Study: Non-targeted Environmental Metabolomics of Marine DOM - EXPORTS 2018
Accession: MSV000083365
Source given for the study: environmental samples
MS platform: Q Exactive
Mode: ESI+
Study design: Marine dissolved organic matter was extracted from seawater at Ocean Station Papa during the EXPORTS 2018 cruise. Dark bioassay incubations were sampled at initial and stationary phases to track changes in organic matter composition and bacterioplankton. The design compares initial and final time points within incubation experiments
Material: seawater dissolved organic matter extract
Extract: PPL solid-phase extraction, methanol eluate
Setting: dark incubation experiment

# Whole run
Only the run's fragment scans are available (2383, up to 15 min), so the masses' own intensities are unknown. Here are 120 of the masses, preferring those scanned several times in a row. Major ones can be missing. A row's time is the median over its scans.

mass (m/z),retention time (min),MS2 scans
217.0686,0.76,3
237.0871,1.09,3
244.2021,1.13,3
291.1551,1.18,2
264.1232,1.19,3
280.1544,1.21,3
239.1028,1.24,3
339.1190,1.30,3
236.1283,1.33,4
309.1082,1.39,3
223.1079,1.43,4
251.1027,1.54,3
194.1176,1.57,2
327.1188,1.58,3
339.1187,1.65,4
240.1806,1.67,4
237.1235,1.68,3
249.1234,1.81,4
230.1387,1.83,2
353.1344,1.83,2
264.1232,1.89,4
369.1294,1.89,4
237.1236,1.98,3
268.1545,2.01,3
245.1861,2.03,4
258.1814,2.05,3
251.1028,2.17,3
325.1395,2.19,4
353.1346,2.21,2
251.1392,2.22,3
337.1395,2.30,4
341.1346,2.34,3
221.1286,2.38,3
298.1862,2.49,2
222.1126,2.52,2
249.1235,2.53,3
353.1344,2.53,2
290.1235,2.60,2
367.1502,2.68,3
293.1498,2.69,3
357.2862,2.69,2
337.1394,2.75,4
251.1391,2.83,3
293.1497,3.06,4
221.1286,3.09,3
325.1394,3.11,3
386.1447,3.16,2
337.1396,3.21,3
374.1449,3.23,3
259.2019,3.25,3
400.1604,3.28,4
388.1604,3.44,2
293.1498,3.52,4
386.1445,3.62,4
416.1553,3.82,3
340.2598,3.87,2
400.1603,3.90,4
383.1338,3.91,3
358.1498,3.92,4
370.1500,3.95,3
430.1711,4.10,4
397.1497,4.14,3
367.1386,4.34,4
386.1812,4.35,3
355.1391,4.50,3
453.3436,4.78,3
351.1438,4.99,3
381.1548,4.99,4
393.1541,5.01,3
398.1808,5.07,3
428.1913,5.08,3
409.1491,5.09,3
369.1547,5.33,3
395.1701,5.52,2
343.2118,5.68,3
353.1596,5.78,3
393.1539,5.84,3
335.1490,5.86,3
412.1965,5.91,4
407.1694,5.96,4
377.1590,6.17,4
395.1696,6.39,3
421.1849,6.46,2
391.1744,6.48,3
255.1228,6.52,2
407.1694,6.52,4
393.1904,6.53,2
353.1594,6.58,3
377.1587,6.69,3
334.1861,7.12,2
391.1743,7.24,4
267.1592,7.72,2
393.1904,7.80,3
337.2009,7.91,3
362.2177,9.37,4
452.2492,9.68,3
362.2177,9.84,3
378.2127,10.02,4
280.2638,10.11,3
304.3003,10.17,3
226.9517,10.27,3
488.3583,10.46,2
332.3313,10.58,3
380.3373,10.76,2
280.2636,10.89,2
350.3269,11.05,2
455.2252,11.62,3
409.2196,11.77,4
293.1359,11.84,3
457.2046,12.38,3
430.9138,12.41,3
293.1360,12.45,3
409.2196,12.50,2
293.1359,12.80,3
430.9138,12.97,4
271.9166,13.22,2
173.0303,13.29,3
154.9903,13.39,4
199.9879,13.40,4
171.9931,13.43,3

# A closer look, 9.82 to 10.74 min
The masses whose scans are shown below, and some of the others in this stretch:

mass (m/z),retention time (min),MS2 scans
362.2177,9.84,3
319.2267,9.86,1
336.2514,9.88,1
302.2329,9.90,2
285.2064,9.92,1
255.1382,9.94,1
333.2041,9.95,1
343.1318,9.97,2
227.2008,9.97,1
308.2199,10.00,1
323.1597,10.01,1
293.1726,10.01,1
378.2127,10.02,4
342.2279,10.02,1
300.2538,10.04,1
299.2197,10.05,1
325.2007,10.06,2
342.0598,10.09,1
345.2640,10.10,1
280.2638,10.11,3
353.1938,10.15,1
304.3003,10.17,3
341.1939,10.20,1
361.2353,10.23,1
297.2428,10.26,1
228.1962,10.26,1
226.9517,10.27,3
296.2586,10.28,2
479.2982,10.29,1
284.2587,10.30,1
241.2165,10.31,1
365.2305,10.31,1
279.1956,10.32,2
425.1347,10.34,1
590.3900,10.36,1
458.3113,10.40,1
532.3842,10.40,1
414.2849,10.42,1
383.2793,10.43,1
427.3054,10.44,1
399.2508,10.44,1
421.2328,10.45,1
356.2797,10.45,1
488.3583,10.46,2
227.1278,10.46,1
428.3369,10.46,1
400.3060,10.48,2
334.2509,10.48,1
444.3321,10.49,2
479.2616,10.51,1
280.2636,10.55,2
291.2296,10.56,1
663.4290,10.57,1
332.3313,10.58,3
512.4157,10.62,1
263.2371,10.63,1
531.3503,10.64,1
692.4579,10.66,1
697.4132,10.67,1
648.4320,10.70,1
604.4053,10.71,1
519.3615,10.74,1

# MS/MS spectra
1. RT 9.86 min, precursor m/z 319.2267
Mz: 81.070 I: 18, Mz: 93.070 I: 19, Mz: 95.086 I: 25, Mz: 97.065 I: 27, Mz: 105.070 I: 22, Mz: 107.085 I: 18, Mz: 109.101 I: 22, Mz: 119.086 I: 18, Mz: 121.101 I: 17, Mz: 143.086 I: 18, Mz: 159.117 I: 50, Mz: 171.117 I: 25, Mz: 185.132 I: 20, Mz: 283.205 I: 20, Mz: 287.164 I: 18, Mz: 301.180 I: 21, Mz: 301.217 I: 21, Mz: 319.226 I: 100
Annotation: Ion formula C20H31O3+; adduct and structure open. Confidence 1.00.
Peak assignments: 81.070 = C6H9+; 93.070 = C7H9+; 95.086 = C7H11+; 97.065 = C6H9O+; 105.070 = C8H9+; 107.085 = C8H11+; 109.101 = C8H13+; 119.086 = C9H11+; 121.101 = C9H13+; 143.086 = C11H11+; 159.117 = C12H15+; 171.117 = C13H15+; 185.132 = C14H17+; 283.205 = C20H27O+ (2 H2O lost); 301.217 = C20H29O2+ (H2O lost); 319.226 = precursor

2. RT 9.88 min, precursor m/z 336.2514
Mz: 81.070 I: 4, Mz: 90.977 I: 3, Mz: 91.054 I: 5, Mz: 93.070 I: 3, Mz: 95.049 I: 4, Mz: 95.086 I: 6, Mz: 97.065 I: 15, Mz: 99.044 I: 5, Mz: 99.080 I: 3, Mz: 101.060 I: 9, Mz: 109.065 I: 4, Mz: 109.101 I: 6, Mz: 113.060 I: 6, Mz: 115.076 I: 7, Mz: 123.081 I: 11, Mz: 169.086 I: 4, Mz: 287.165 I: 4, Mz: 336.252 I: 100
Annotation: Ion formula C18H35NNaO3+; adduct and structure open. Another ion of the same compound would help confirm this. Confidence 0.96.
Peak assignments: 81.070 = C6H9+; 91.054 = C7H7+; 93.070 = C7H9+; 95.049 = C6H7O+; 95.086 = C7H11+; 97.065 = C6H9O+; 99.044 = C5H7O2+; 99.080 = C6H11O+; 101.060 = C5H9O2+; 109.065 = C7H9O+; 109.101 = C8H13+; 113.060 = C6H9O2+; 115.076 = C6H11O2+; 169.086 = C9H13O3+; 336.252 = precursor

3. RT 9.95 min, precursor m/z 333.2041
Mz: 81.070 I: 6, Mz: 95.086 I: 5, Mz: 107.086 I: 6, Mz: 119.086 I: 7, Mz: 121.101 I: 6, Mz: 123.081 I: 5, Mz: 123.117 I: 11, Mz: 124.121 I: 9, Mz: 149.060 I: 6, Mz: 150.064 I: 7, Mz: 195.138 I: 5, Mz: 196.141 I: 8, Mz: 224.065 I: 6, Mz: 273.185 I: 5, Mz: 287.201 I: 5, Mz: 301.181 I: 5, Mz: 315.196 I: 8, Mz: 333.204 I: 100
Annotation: Ion C18H30NaO4+, likely [M+Na]+ of C18H30O4; structure open. Another ion of the same compound would help confirm this. Confidence 0.92.
Peak assignments: 81.070 = C6H9+; 95.086 = C7H11+; 107.086 = C8H11+; 119.086 = C9H11+; 121.101 = C9H13+; 123.117 = C9H15+; 149.060 = C9H9O2+; 195.138 = C12H19O2+; 273.185 = C18H25O2+; 333.204 = precursor

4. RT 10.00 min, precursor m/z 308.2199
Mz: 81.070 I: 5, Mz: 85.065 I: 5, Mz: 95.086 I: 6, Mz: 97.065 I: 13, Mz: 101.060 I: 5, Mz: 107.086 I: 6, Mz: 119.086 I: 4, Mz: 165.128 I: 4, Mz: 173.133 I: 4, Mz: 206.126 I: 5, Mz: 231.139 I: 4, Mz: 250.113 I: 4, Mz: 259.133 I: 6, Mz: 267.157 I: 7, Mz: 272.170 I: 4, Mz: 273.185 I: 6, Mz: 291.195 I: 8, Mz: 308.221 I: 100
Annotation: Ion formula C16H31NNaO3+; adduct and structure open. Another ion of the same compound would help confirm this. Confidence 0.96.
Peak assignments: 81.070 = C6H9+; 85.065 = C5H9O+; 95.086 = C7H11+; 97.065 = C6H9O+; 101.060 = C5H9O2+; 107.086 = C8H11+; 119.086 = C9H11+; 165.128 = C11H17O+; 173.133 = C13H17+; 308.221 = precursor

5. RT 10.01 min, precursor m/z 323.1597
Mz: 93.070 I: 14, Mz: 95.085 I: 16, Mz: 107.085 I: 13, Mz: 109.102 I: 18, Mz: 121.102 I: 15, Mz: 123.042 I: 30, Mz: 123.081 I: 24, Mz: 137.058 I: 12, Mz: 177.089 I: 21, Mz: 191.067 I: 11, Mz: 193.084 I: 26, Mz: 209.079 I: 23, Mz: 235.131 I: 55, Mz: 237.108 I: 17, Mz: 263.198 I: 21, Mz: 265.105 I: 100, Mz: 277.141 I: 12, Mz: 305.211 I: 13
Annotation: Low-mass fragments fit 121.102 C9H13+, 109.102 C8H13+, 107.085 C8H11+, 95.085 C7H11+, 93.070 C7H9+.

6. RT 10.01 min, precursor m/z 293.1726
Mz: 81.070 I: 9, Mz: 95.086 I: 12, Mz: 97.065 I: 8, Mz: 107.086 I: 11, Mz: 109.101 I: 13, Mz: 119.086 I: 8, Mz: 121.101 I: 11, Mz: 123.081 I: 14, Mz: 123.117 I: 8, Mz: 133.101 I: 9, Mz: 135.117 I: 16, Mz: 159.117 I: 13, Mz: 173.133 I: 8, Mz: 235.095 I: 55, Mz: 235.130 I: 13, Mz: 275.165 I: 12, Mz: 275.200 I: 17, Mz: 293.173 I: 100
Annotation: Ion C15H26NaO4+, likely [M+Na]+ of C15H26O4; structure open. Confidence 0.94.
Peak assignments: 81.070 = C6H9+; 95.086 = C7H11+; 97.065 = C6H9O+; 107.086 = C8H11+; 109.101 = C8H13+; 119.086 = C9H11+; 121.101 = C9H13+; 123.117 = C9H15+; 133.101 = C10H13+; 135.117 = C10H15+; 159.117 = C12H15+; 173.133 = C13H17+; 235.095 = C11H16NaO4+ (C4H10 lost); 235.130 = C12H20NaO3+ (C3H6O lost); 293.173 = precursor

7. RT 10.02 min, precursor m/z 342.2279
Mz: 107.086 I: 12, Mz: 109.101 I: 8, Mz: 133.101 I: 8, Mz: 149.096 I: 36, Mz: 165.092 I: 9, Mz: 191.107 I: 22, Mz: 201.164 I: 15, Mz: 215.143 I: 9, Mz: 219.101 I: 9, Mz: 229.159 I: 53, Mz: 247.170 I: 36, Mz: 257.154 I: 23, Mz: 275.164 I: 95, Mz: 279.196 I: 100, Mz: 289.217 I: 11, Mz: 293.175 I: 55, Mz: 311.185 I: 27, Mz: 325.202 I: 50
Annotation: Ion formula C18H32NO5+; adduct and structure open. Confidence 1.00.
Peak assignments: 107.086 = C8H11+; 109.101 = C8H13+; 133.101 = C10H13+; 149.096 = C10H13O+; 165.092 = C10H13O2+; 201.164 = C15H21+; 215.143 = C15H19O+; 229.159 = C16H21O+; 247.170 = C16H23O2+; 257.154 = C17H21O2+; 275.164 = C17H23O3+; 279.196 = C17H27O3+ (CH5NO2 lost); 293.175 = C17H25O4+; 311.185 = C17H27O5+ (CH5N lost); 325.202 = C18H29O5+ (NH3 lost)

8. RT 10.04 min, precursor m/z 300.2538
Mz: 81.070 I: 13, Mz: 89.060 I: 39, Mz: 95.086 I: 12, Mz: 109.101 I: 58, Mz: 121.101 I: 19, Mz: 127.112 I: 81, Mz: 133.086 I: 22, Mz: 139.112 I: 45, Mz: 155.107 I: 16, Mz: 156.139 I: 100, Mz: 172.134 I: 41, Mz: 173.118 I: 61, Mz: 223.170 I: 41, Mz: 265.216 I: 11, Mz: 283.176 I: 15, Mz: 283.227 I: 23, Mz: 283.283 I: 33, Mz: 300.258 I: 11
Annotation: Ion formula C17H34NO3+; adduct and structure open. Confidence 0.98.
Peak assignments: 81.070 = C6H9+; 95.086 = C7H11+; 109.101 = C8H13+; 121.101 = C9H13+; 127.112 = C8H15O+; 139.112 = C9H15O+; 155.107 = C9H15O2+; 156.139 = C9H18NO+; 172.134 = C9H18NO2+; 173.118 = C9H17O3+; 223.170 = C14H23O2+; 265.216 = C17H29O2+ (H2O + NH3 lost); 283.227 = C17H31O3+ (NH3 lost)

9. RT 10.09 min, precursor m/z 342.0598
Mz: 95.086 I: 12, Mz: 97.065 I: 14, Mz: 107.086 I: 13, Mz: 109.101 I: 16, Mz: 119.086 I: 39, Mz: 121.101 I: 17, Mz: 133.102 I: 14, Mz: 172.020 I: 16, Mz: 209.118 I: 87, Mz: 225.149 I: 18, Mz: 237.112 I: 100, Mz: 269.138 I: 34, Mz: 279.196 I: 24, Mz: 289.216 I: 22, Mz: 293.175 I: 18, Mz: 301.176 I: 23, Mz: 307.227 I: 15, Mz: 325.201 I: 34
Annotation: Low-mass fragments fit 133.102 C10H13+, 121.101 C9H13+, 119.086 C9H11+, 109.101 C8H13+, 107.086 C8H11+, 97.065 C6H9O+, 95.086 C7H11+. Candidate ion formulas, none certain: C11H21NO5PS2+ 0.13.

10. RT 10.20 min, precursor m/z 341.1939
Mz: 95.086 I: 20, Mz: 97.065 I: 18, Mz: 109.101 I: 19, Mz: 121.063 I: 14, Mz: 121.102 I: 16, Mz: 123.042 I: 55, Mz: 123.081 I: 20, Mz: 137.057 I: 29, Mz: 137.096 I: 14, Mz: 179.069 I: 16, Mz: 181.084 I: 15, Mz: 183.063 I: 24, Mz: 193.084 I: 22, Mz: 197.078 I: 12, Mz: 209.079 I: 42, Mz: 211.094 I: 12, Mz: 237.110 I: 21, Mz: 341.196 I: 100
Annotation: Low-mass fragments fit 137.096 C9H13O+, 121.102 C9H13+, 109.101 C8H13+, 97.065 C6H9O+, 95.086 C7H11+. Candidate ion formulas, none certain: C16H30NaO6+ 0.10.

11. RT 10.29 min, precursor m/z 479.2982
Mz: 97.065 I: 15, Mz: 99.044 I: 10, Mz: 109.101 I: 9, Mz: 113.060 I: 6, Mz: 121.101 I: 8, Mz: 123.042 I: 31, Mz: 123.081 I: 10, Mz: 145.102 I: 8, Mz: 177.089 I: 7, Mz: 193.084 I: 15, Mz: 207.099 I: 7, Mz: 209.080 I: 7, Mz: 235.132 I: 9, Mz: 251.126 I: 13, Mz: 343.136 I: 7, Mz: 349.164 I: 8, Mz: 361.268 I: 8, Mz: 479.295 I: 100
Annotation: Low-mass fragments fit 145.102 C11H13+, 121.101 C9H13+, 113.060 C6H9O2+, 109.101 C8H13+, 99.044 C5H7O2+, 97.065 C6H9O+.

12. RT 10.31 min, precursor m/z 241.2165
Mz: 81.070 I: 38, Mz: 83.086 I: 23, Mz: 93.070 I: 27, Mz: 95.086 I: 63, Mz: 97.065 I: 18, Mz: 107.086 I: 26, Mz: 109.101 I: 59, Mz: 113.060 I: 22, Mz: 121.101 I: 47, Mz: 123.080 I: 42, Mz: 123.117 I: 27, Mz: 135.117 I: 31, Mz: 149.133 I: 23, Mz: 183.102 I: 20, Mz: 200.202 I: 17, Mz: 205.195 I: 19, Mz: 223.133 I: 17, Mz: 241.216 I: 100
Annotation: Ion formula C15H29O2+; adduct and structure open. Confidence 1.00.
Peak assignments: 81.070 = C6H9+; 83.086 = C6H11+; 93.070 = C7H9+; 95.086 = C7H11+; 97.065 = C6H9O+; 107.086 = C8H11+; 109.101 = C8H13+; 113.060 = C6H9O2+; 121.101 = C9H13+; 123.117 = C9H15+; 205.195 = C15H25+ (2 H2O lost); 241.216 = precursor

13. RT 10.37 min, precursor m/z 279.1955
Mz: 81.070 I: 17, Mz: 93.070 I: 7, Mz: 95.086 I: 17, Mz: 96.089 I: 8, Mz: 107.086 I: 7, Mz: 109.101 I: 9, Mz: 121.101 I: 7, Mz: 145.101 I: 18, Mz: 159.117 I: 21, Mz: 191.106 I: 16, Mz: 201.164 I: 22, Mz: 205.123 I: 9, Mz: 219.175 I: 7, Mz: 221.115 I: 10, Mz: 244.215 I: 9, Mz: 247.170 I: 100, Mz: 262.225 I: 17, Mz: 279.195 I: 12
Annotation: Ion formula C17H27O3+; adduct and structure open. Confidence 0.99.
Peak assignments: 81.070 = C6H9+; 93.070 = C7H9+; 95.086 = C7H11+; 107.086 = C8H11+; 109.101 = C8H13+; 121.101 = C9H13+; 145.101 = C11H13+; 159.117 = C12H15+; 191.106 = C12H15O2+ (C5H12O lost); 201.164 = C15H21+ (C2H6O3 lost); 205.123 = C13H17O2+ (C4H10O lost); 219.175 = C15H23O+ (C2H4O2 lost); 247.170 = C16H23O2+ (CH4O lost); 279.195 = precursor

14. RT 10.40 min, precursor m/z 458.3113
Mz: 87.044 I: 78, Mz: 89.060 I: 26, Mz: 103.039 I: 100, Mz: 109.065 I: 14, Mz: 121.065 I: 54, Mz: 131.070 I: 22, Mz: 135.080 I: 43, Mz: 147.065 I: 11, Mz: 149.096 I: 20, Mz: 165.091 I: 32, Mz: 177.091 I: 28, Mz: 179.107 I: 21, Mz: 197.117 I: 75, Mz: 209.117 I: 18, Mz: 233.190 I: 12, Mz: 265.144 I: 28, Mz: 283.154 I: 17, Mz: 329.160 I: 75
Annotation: Ion C24H44NO7+, likely [M+NH4]+ of C24H40O7; structure open. Confidence 0.83.
Ranked candidates for C24H40O7 [M+NH4]+: CC(C)(C)CC(C)(C)c1ccc(OCCOCCOCCOCCOCC(=O)O)cc1 (in silico): 12%; CCCCCC(C)(C)c1ccc(OCCOCCOCCOCCOCC(=O)O)cc1: 10%; not listed: 78%
Peak assignments: 87.044 = C4H7O2+; 103.039 = C4H7O3+; 109.065 = C7H9O+; 121.065 = C8H9O+; 131.070 = C6H11O3+; 135.080 = C9H11O+; 147.065 = C6H11O4+; 149.096 = C10H13O+; 165.091 = C10H13O2+; 177.091 = C11H13O2+; 179.107 = C11H15O2+; 197.117 = C11H17O3+; 209.117 = C12H17O3+; 233.190 = C16H25O+; 283.154 = C15H23O5+; 329.160 = C16H25O7+

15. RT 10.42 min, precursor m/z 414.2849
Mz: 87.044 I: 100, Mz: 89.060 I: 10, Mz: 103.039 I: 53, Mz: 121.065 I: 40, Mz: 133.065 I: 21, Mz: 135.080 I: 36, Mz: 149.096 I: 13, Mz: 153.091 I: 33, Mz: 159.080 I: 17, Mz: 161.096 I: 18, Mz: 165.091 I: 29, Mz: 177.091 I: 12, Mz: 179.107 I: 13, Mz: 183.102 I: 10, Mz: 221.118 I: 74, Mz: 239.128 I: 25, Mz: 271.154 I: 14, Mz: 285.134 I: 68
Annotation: Ion formula C22H40NO6+; adduct and structure open. Confidence 0.93.
Peak assignments: 87.044 = C4H7O2+; 103.039 = C4H7O3+; 121.065 = C8H9O+; 133.065 = C9H9O+; 135.080 = C9H11O+; 149.096 = C10H13O+; 153.091 = C9H13O2+; 159.080 = C11H11O+; 161.096 = C11H13O+; 165.091 = C10H13O2+; 177.091 = C11H13O2+; 179.107 = C11H15O2+; 183.102 = C10H15O3+; 221.118 = C13H17O3+; 239.128 = C13H19O4+; 271.154 = C14H23O5+; 285.134 = C14H21O6+

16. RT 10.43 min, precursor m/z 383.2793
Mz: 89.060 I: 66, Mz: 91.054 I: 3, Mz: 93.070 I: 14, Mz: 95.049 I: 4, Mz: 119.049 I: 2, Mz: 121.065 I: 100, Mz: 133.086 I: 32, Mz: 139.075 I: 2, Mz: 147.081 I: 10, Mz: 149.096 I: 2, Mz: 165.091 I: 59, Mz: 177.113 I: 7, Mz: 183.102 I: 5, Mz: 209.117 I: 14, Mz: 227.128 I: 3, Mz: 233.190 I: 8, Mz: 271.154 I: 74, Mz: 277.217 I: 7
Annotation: Ion formula C22H39O5+; adduct and structure open. Confidence 1.00. Class: Benzene and substituted derivatives.
Peak assignments: 93.070 = C7H9+; 121.065 = C8H9O+; 147.081 = C10H11O+; 165.091 = C10H13O2+; 183.102 = C10H15O3+; 209.117 = C12H17O3+; 233.190 = C16H25O+; 271.154 = C14H23O5+; 277.217 = C18H29O2+

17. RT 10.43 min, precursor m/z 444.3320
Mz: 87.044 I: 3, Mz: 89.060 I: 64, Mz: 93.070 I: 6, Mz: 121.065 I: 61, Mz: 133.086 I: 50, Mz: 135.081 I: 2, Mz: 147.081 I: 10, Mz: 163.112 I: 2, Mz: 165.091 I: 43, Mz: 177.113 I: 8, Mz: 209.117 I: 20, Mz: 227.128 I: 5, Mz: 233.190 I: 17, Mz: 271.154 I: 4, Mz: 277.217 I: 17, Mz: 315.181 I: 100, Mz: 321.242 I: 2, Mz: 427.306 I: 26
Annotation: [M+NH4]+ of C24H42O6, probably CC(C)(C)CC(C)(C)c1ccc(OCCOCCOCCOCCOCCO)cc1. Confidence 0.77. Class: Benzene and substituted derivatives.
Ranked candidates for C24H42O6 [M+NH4]+: CC(C)(C)CC(C)(C)c1ccc(OCCOCCOCCOCCOCCO)cc1: 77%; not listed: 23%
Peak assignments: 93.070 = C7H9+; 121.065 = C8H9O+; 147.081 = C10H11O+; 165.091 = C10H13O2+; 209.117 = C12H17O3+; 227.128 = C12H19O4+; 233.190 = C16H25O+ from *CCOc1ccc(C(C)(C)CC(C)(C)C)cc1; 315.181 = C16H27O6+ from *c1ccc(OCCOCCOCCOCCOCCO)cc1; 427.306 = C24H43O6+ (NH3 lost)

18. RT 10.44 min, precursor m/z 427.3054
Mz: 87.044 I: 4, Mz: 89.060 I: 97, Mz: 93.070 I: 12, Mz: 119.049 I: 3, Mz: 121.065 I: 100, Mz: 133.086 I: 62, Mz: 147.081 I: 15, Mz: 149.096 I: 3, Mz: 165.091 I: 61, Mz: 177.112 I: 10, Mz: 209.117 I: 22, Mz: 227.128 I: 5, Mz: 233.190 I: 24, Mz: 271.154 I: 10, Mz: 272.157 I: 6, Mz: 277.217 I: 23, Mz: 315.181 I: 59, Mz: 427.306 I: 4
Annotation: Appears at about the same time as scan 17, and the two masses fit one molecule, C24H42O6, as [M+NH4]+ there and [M+H]+ here. The ion is then C24H43O6+.
Peak assignments: 87.044 = C4H7O2+; 93.070 = C7H9+; 121.065 = C8H9O+; 147.081 = C10H11O+; 165.091 = C10H13O2+; 209.117 = C12H17O3+; 227.128 = C12H19O4+; 233.190 = C16H25O+; 271.154 = C14H23O5+; 277.217 = C18H29O2+; 315.181 = C16H27O6+; 427.306 = precursor

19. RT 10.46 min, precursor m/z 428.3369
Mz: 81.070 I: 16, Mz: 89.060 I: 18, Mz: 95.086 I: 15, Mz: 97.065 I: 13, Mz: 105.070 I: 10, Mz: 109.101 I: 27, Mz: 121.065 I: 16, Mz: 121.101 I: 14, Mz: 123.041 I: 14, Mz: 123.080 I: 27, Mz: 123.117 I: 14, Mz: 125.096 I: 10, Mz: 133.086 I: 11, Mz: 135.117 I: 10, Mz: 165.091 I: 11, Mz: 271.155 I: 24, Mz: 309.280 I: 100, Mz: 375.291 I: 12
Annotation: Ion formula C24H46NO5+; adduct and structure open. Confidence 0.99.
Peak assignments: 81.070 = C6H9+; 95.086 = C7H11+; 97.065 = C6H9O+; 105.070 = C8H9+; 109.101 = C8H13+; 121.065 = C8H9O+; 121.101 = C9H13+; 123.117 = C9H15+; 125.096 = C8H13O+; 135.117 = C10H15+; 165.091 = C10H13O2+; 271.155 = C14H23O5+; 309.280 = C20H37O2+; 375.291 = C24H39O3+ (2 H2O + NH3 lost)

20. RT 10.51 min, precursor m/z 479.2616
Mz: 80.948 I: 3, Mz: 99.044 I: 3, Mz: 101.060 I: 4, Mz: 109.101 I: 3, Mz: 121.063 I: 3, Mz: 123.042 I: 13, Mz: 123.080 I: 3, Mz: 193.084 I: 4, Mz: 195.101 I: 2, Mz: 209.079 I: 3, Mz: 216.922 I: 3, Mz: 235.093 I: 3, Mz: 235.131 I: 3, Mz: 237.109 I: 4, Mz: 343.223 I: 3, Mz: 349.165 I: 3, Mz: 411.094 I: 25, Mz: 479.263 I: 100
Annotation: Tentative composition C24H40NaO8+. Confidence 0.81.
Peak assignments: 99.044 = C5H7O2+; 101.060 = C5H9O2+; 109.101 = C8H13+; 121.063 = C6H10NaO+; 123.042 = C5H8NaO2+; 193.084 = C9H14NaO3+; 209.079 = C9H14NaO4+; 235.131 = C12H20NaO3+; 237.109 = C11H18NaO4+; 479.263 = precursor

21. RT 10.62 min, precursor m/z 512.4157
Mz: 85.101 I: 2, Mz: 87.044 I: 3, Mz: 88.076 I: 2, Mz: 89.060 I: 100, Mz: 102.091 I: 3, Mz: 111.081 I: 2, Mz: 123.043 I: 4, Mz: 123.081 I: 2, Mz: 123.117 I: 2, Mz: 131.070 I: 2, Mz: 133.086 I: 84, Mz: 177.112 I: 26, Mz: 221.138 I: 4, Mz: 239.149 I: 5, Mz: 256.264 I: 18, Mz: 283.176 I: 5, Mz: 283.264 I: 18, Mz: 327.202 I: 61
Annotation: Ion C26H58NO8+, likely [M+NH4]+ of C26H54O8; structure open. Confidence 0.93. Class: Organooxygen compounds.
Peak assignments: 89.060 = C4H9O2+; 123.043 = C7H7O2+; 133.086 = C6H13O3+; 177.112 = C8H17O4+; 239.149 = C10H23O6+; 256.264 = C16H34NO+; 327.202 = C14H31O8+

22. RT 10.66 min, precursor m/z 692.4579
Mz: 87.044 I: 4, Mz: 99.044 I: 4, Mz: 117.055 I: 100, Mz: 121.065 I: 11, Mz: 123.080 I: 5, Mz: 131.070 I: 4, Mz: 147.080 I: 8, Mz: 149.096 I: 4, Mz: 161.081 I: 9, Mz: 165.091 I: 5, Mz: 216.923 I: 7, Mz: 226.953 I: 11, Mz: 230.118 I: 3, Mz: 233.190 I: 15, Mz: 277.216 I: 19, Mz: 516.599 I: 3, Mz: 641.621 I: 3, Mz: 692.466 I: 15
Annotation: Ion C35H66NO12+, likely [M+NH4]+ of C35H62O12; structure open. Confidence 0.96. Class: Benzene and substituted derivatives.
Ranked candidates for C35H62O12 [M+NH4]+: COC(=O)COCCOCCOCCOCCOCCOCCOCCOCCOCCOc1ccc(C(C)(C)CC(C)(C)C)cc1 (in silico): 20%; CCCCCCCCc1ccc(OCCOCCOCCOCCOCCOCCOCCOCCOCCOCC(=O)OC)cc1: 6%; not listed: 74%
Peak assignments: 87.044 = C4H7O2+; 117.055 = C5H9O3+; 121.065 = C8H9O+; 131.070 = C6H11O3+; 147.080 = C10H11O+; 161.081 = C7H13O4+; 165.091 = C10H13O2+; 233.190 = C16H25O+; 277.216 = C18H29O2+; 692.466 = precursor

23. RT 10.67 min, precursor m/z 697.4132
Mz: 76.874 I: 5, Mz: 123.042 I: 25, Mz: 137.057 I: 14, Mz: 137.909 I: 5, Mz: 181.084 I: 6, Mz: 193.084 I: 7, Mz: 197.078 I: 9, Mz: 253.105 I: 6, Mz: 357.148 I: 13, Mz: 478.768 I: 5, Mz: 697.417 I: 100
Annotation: Comes out with scan 22, and the two masses fit one molecule, C35H62O12, as [M+NH4]+ there and [M+Na]+ here. The ion is then C35H62NaO12+.
Peak assignments: 123.042 = C5H8NaO2+; 137.057 = C6H10NaO2+; 181.084 = C8H14NaO3+; 193.084 = C9H14NaO3+; 197.078 = C8H14NaO4+; 253.105 = C11H18NaO5+; 357.148 = C24H21O3+; 697.417 = precursor

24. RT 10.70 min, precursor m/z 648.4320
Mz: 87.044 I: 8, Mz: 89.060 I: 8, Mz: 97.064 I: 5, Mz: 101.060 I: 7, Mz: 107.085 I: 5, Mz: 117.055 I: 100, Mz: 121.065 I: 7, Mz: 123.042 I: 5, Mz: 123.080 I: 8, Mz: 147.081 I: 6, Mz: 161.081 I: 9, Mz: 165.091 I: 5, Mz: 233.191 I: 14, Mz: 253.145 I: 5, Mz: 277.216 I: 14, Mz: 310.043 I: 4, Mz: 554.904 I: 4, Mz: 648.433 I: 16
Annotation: Ion C33H62NO11+, likely [M+NH4]+ of C33H58O11; structure open. Confidence 0.96. Class: Benzene and substituted derivatives.
Ranked candidates for C33H58O11 [M+NH4]+: COC(=O)COCCOCCOCCOCCOCCOCCOCCOCCOc1ccc(C(C)(C)CC(C)(C)C)cc1 (in silico): 19%; CCCCCCCCc1ccc(OCCOCCOCCOCCOCCOCCOCCOCCOCC(=O)OC)cc1: 4%; not listed: 77%
Peak assignments: 87.044 = C4H7O2+; 89.060 = C4H9O2+; 97.064 = C6H9O+; 101.060 = C5H9O2+; 107.085 = C8H11+; 117.055 = C5H9O3+; 121.065 = C8H9O+; 147.081 = C10H11O+; 161.081 = C7H13O4+; 165.091 = C10H13O2+; 233.191 = C16H25O+; 277.216 = C18H29O2+; 648.433 = precursor

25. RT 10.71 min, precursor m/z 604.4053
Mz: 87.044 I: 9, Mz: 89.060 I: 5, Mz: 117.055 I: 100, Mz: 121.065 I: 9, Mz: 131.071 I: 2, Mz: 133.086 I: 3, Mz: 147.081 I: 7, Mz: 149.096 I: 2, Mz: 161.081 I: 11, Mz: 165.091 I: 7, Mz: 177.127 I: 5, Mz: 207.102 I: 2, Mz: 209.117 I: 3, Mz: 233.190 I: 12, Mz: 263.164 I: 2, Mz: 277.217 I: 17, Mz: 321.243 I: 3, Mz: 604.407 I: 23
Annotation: Ion C31H58NO10+, likely [M+NH4]+ of C31H54O10; structure open. Confidence 0.98. Class: Benzene and substituted derivatives.
Ranked candidates for C31H54O10 [M+NH4]+: COC(=O)COCCOCCOCCOCCOCCOCCOCCOc1ccc(C(C)(C)CC(C)(C)C)cc1 (in silico): 17%; CCCCCCCCc1ccc(OCCOCCOCCOCCOCCOCCOCCOCC(=O)OC)cc1: 10%; not listed: 73%
Peak assignments: 87.044 = C4H7O2+; 89.060 = C4H9O2+; 117.055 = C5H9O3+; 121.065 = C8H9O+; 147.081 = C10H11O+; 161.081 = C7H13O4+; 165.091 = C10H13O2+; 177.127 = C12H17O+; 233.190 = C16H25O+; 277.217 = C18H29O2+; 604.407 = precursor

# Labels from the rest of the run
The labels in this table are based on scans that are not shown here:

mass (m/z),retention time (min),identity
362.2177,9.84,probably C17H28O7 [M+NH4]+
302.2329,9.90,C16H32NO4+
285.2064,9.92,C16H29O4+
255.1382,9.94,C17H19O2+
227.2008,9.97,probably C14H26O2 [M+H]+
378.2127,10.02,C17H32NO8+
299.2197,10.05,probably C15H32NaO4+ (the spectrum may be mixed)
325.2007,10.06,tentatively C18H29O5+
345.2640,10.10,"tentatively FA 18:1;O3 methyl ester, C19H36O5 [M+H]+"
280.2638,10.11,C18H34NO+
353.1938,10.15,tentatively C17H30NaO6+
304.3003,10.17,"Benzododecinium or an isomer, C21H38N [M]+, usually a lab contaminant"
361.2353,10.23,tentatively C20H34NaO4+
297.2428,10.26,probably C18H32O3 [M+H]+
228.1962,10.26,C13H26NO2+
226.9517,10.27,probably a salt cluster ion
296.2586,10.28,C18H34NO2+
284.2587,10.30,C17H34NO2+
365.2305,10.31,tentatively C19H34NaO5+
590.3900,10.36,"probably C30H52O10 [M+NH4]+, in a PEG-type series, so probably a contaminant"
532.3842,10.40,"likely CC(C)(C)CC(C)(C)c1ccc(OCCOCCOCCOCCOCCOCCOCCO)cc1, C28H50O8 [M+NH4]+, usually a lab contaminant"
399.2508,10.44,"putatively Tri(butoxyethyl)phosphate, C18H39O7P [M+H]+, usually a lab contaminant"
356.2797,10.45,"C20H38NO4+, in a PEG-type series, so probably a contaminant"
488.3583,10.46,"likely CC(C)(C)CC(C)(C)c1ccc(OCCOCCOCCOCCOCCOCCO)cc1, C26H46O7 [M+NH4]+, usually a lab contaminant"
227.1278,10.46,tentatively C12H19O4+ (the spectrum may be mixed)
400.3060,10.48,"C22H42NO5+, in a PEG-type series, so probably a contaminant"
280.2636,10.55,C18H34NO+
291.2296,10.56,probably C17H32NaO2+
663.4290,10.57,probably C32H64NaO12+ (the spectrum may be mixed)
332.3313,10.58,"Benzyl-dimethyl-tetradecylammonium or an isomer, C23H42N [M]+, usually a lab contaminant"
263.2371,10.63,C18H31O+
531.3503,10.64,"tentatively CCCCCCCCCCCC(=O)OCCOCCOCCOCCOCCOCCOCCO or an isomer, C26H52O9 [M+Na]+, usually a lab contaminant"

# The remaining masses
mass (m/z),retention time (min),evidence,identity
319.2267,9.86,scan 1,C20H31O3+
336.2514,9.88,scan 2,probably C18H35NNaO3+
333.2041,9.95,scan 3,probably C18H30O4 [M+Na]+
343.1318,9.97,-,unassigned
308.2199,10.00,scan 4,probably C16H31NNaO3+
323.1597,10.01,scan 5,unassigned
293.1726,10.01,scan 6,probably C15H26O4 [M+Na]+
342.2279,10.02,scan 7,C18H32NO5+
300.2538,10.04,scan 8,C17H34NO3+
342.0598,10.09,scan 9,unassigned
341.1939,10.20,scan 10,unassigned
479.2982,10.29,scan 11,unassigned
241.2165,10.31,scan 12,C15H29O2+
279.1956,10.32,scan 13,C17H27O3+
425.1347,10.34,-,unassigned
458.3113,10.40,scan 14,"probably C24H40O7 [M+NH4]+, in a PEG-type series, so probably a contaminant"
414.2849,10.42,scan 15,"C22H40NO6+, in a PEG-type series, so probably a contaminant"
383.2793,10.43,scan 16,C22H39O5+
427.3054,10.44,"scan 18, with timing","probably [M+H]+ of the molecule that gives 444.3321 (likely CC(C)(C)CC(C)(C)c1ccc(OCCOCCOCCOCCOCCO)cc1), usually a lab contaminant"
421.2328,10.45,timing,"probably [M+Na]+ of the molecule that gives 399.2508 (putatively Tri(butoxyethyl)phosphate), usually a lab contaminant"
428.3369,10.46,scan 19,C24H46NO5+
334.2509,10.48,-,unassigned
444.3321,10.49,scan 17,"likely CC(C)(C)CC(C)(C)c1ccc(OCCOCCOCCOCCOCCO)cc1, C24H42O6 [M+NH4]+, usually a lab contaminant"
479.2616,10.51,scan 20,tentatively C24H40NaO8+
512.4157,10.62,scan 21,probably C26H54O8 [M+NH4]+
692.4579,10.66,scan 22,"probably C35H62O12 [M+NH4]+, in a PEG-type series, so probably a contaminant"
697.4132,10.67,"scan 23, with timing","probably [M+Na]+ of the molecule that gives 692.4579 (C35H62O12), in a PEG-type series, so probably a contaminant"
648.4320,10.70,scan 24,"probably C33H58O11 [M+NH4]+, in a PEG-type series, so probably a contaminant"
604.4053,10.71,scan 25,"probably C31H54O10 [M+NH4]+, in a PEG-type series, so probably a contaminant"
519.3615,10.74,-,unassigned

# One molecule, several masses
- At 10.44 min, 2 masses probably come from one molecule, putatively Tri(butoxyethyl)phosphate (C18H39O7P), usually a lab contaminant: 399.2508 [M+H]+ and 421.2328 [M+Na]+.
- At 10.49 min, 2 masses probably come from one molecule, likely CC(C)(C)CC(C)(C)c1ccc(OCCOCCOCCOCCOCCO)cc1 (C24H42O6), usually a lab contaminant: 444.3321 [M+NH4]+ and 427.3054 [M+H]+.
- At 10.66 min, 2 masses probably come from one molecule, C35H62O12, in a PEG-type series, so probably a contaminant: 692.4579 [M+NH4]+ and 697.4132 [M+Na]+.